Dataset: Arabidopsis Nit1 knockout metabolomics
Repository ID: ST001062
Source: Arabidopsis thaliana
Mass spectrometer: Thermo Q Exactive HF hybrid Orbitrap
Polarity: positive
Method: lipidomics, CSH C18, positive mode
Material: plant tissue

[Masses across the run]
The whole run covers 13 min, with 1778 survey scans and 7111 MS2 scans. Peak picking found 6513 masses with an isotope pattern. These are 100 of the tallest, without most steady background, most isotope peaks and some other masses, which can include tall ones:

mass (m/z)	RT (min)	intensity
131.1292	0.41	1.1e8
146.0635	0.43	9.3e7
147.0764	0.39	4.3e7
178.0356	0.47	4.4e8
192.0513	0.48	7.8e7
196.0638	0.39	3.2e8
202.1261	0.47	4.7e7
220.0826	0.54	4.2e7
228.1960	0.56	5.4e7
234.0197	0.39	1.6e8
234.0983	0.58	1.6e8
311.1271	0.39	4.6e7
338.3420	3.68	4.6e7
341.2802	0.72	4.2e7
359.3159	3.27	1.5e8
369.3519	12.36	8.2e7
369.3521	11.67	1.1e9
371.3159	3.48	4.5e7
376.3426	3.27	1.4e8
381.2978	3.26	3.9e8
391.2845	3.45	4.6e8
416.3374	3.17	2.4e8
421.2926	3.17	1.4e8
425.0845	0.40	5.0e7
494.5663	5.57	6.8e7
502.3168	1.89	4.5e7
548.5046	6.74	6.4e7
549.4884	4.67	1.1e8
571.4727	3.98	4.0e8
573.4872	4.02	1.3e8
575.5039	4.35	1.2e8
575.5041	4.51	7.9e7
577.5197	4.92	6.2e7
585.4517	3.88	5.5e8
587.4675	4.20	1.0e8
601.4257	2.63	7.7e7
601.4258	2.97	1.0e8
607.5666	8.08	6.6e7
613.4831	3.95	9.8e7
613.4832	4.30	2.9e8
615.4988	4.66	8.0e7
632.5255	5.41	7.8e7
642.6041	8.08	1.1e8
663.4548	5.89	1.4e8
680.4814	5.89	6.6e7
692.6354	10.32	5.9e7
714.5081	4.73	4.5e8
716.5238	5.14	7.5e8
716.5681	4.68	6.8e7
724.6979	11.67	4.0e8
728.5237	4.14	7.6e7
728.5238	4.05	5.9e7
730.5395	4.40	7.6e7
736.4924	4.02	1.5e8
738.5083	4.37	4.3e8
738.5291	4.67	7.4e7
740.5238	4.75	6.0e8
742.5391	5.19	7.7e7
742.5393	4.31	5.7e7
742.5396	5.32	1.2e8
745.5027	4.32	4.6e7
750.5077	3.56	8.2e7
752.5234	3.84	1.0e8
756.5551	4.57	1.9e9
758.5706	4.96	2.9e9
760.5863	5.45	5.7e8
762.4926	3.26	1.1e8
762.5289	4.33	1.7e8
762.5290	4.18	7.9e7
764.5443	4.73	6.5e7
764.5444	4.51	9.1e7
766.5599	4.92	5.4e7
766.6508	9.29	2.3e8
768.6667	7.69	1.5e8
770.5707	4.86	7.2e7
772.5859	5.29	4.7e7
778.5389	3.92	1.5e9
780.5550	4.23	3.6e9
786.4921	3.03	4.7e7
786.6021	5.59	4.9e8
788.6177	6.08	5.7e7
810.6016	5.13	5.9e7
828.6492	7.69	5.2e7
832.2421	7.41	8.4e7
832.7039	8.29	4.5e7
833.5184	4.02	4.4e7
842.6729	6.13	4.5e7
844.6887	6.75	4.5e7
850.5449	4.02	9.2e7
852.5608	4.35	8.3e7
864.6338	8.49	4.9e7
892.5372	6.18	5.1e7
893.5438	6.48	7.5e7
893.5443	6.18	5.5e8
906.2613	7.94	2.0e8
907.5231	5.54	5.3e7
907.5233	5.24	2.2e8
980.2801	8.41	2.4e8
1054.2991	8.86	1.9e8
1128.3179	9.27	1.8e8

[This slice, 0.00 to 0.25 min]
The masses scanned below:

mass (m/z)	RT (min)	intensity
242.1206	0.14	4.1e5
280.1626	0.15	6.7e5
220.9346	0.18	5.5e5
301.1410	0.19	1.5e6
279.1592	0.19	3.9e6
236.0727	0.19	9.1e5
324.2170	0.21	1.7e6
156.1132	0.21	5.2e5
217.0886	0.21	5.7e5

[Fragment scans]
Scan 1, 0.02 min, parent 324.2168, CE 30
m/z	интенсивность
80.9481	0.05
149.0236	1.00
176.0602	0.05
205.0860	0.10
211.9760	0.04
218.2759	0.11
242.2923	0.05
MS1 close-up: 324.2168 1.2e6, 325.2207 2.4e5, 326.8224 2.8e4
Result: Ion C18H30NO4+, likely [M+NH4]+ of C18H26O4; structure open. Likely class: Benzene and substituted derivatives. A better scan would help confirm this.
Peak assignments:
- 149.0236 C8H5O3+

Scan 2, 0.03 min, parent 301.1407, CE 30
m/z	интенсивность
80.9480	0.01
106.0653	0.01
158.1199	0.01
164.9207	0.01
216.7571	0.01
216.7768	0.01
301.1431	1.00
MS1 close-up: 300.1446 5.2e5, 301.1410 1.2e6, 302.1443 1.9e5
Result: Ion formula C16H22NaO4+; adduct and structure open. Another ion of the same compound would help confirm this.

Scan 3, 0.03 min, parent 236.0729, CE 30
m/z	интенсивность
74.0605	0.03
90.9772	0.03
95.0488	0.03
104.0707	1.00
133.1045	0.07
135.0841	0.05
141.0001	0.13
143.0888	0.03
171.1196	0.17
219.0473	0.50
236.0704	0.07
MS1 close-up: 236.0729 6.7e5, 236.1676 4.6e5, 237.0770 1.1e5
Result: Precursor loses NH3 to 219.0473. Low-mass fragments fit 104.0707 C4H10NO2+.

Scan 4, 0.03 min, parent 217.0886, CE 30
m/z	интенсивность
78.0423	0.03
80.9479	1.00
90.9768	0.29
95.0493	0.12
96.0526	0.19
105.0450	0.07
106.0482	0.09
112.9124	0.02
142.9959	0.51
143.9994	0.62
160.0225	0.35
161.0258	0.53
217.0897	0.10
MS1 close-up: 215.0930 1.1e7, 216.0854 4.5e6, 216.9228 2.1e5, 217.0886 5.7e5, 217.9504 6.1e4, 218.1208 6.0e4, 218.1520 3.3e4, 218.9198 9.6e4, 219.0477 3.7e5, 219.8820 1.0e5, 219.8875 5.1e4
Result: Precursor loses C4H8 to 161.0258. Low-mass fragments fit 95.0493 C6H7O+.

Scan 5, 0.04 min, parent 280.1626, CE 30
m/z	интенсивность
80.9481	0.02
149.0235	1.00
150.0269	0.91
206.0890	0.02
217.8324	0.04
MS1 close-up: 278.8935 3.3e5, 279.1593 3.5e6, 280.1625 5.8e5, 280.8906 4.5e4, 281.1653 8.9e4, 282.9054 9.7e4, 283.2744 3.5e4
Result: [M+H]+ of C16H22O4; a weak lead is Dibutyl phthalate, CCCCOC(=O)c1ccccc1C(=O)OCCCC or something close to it. Likely class: Benzene and substituted derivatives. The selected precursor is its M+1 isotope peak.

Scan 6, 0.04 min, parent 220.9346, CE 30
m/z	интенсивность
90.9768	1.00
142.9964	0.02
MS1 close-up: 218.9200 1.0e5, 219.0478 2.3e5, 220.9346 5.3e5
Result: Likely inorganic or metal-containing ion.

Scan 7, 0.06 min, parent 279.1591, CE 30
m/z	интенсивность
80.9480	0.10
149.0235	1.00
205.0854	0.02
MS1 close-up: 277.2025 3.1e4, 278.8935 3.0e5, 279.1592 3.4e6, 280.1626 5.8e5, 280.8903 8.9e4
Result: Ion C16H23O4+, likely [M+H]+ of C16H22O4; structure open. Likely class: Benzene and substituted derivatives.
Peak assignments:
- 149.0235 C8H5O3+
Candidates for C16H22O4 [M+H]+, with the chance of each:
- 0.38 Dibutyl phthalate, CCCCOC(=O)c1ccccc1C(=O)OCCCC
- 0.06 Diisobutyl phthalate, CC(C)COC(=O)c1ccccc1C(=O)OCC(C)C
- 0.04 Octyl hydrogen phthalate, CCCCCCCCOC(=O)c1ccccc1C(=O)O
- 0.03 Butyl isobutyl phthalate, CCCCOC(=O)c1ccccc1C(=O)OCC(C)C
- 0.49 none of these

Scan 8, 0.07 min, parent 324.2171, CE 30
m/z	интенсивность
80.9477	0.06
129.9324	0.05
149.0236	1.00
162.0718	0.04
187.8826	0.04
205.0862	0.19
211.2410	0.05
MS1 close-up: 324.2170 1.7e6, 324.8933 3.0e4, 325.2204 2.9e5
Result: Ion C18H30NO4+, likely [M+NH4]+ of C18H26O4; structure open. Likely class: Benzene and substituted derivatives.
Peak assignments:
- 149.0236 C8H5O3+
Candidates for C18H26O4 [M+NH4]+, with the chance of each:
- 0.12 1-O-butyl 2-O-hexyl benzene-1,2-dicarboxylate, CCCCCCOC(=O)c1ccccc1C(=O)OCCCC
- 0.88 none of these

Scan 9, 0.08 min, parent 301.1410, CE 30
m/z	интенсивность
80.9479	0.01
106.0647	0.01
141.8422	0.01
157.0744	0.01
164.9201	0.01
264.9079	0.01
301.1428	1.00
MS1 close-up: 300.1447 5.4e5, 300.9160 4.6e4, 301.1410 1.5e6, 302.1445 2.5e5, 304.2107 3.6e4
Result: Ion formula C16H22NaO4+; adduct and structure open. Another ion of the same compound would help confirm this.

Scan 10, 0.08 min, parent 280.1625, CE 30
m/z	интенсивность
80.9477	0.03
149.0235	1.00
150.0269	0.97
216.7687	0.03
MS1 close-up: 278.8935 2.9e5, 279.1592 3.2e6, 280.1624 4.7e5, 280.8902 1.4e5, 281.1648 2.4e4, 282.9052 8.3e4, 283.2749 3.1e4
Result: Ion formula C16H23O4+; adduct and structure open. The selected precursor is its M+1 isotope peak.

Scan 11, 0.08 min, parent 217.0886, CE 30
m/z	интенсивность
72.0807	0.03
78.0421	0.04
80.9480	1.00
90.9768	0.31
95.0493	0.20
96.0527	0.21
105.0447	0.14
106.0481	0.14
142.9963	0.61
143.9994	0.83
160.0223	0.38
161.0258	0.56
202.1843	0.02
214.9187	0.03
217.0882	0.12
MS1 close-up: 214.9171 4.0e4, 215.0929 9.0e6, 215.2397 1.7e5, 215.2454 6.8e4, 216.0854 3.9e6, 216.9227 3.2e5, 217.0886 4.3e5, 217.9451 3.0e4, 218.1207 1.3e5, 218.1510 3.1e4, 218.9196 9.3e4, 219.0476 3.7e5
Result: Precursor loses C4H8 to 161.0258. Low-mass fragments fit 95.0493 C6H7O+.

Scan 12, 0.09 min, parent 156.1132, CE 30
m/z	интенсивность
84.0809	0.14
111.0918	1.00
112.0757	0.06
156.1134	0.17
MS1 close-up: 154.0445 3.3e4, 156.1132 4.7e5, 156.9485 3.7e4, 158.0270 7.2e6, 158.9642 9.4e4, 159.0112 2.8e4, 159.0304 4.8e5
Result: Ion C7H14N3O+, likely [M+H]+ of C7H13N3O; structure open. Likely class: Carboxylic acids and derivatives.
Peak assignments:
- 156.1134 C7H14N3O+ (precursor)
- 112.0757 C6H10NO+ (loss of CH4N2)
- 111.0918 C6H11N2+ (loss of CH3NO)
- 84.0809 C5H10N+ (loss of C2H4N2O)

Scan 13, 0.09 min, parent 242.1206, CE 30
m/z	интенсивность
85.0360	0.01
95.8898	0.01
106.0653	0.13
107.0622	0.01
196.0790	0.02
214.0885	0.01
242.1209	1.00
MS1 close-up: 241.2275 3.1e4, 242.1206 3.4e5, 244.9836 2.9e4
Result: Tentative composition C12H20NO2S+. A better scan would help confirm this.
Peak assignments:
- 242.1209 C12H20NO2S+ (precursor)
- 196.0790 C10H14NOS+ (loss of C2H6O)
- 106.0653 C7H8N+

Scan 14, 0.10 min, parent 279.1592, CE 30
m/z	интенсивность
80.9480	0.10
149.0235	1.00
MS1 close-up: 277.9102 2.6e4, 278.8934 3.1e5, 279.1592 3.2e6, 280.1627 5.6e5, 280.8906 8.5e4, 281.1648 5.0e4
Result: Ion C16H23O4+, likely [M+H]+ of C16H22O4; structure open. Likely class: Benzene and substituted derivatives.
Peak assignments:
- 149.0235 C8H5O3+
Candidates for C16H22O4 [M+H]+, with the chance of each:
- 0.44 Dibutyl phthalate, CCCCOC(=O)c1ccccc1C(=O)OCCCC
- 0.03 Diisobutyl phthalate, CC(C)COC(=O)c1ccccc1C(=O)OCC(C)C
- 0.53 none of these

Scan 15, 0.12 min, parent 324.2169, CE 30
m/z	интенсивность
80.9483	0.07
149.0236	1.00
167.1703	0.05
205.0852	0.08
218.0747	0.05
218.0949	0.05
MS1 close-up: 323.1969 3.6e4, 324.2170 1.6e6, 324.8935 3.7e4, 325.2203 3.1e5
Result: Ion C18H30NO4+, likely [M+NH4]+ of C18H26O4; structure open. Likely class: Benzene and substituted derivatives.
Peak assignments:
- 149.0236 C8H5O3+
Candidates for C18H26O4 [M+NH4]+, with the chance of each:
- 0.12 1-O-butyl 2-O-hexyl benzene-1,2-dicarboxylate, CCCCCCOC(=O)c1ccccc1C(=O)OCCCC
- 0.88 none of these

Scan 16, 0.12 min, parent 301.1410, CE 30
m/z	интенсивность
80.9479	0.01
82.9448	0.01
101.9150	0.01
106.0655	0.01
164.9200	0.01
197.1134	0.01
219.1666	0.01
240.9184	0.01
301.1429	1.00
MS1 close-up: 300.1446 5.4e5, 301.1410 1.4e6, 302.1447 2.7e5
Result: Ion formula C16H22NaO4+; adduct and structure open. Another ion of the same compound would help confirm this.

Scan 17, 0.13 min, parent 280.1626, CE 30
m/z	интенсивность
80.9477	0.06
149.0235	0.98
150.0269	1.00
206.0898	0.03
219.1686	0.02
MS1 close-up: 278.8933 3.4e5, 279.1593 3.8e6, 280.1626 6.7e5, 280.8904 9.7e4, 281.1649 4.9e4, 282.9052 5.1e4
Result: Ion formula C16H23O4+; adduct and structure open. The selected precursor is its M+1 isotope peak.

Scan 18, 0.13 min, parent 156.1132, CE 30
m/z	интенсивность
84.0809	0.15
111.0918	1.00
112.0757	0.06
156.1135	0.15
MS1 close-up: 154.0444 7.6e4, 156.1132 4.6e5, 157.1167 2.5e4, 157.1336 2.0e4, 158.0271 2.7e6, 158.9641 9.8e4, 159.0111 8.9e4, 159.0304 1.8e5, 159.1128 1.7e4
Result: Ion C7H14N3O+, likely [M+H]+ of C7H13N3O; structure open. Likely class: Carboxylic acids and derivatives.
Peak assignments:
- 156.1135 C7H14N3O+ (precursor)
- 112.0757 C6H10NO+ (loss of CH4N2)
- 111.0918 C6H11N2+ (loss of CH3NO)
- 84.0809 C5H10N+ (loss of C2H4N2O)

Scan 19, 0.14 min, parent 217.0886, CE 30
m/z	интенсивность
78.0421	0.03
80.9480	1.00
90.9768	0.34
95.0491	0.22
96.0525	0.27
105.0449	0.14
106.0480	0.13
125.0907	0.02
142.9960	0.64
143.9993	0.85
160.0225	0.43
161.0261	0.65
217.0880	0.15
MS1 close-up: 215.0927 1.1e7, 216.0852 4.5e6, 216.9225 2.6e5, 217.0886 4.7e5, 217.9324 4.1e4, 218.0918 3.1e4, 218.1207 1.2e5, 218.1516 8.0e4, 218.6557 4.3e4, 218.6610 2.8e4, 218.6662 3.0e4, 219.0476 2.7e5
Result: Precursor loses C4H8 to 161.0261. Low-mass fragments fit 95.0491 C6H7O+.

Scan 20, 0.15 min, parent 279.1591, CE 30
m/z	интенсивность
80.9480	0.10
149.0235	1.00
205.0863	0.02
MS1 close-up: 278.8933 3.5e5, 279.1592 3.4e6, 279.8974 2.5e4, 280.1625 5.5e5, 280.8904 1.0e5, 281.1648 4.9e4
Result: Ion formula C16H23O4+; adduct and structure open. Likely class: Benzene and substituted derivatives.
Peak assignments:
- 149.0235 C8H5O3+
Candidates for C16H22O4 [M+H]+, with the chance of each:
- 0.44 Dibutyl phthalate, CCCCOC(=O)c1ccccc1C(=O)OCCCC
- 0.05 Diisobutyl phthalate, CC(C)COC(=O)c1ccccc1C(=O)OCC(C)C
- 0.04 Octyl hydrogen phthalate, CCCCCCCCOC(=O)c1ccccc1C(=O)O
- 0.47 none of these

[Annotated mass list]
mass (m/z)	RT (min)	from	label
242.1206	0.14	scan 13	tentatively C12H20NO2S+
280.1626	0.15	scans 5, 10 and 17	perhaps an isotope peak of C16H23O4+
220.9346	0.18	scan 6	probably an inorganic or metal-containing ion
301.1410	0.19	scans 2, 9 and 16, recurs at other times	probably C16H22NaO4+ (perhaps background, or a peak's tail)
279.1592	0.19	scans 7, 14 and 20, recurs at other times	probably C16H22O4 [M+H]+ (perhaps background, or a peak's tail)
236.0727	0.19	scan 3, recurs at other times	no label (perhaps background, or a peak's tail)
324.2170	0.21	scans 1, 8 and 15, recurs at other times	probably C18H26O4 [M+NH4]+ (perhaps background, or a peak's tail)
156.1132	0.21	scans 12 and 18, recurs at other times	probably C7H13N3O [M+H]+ (perhaps background, or a peak's tail)
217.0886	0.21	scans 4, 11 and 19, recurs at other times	no label (perhaps background, or a peak's tail)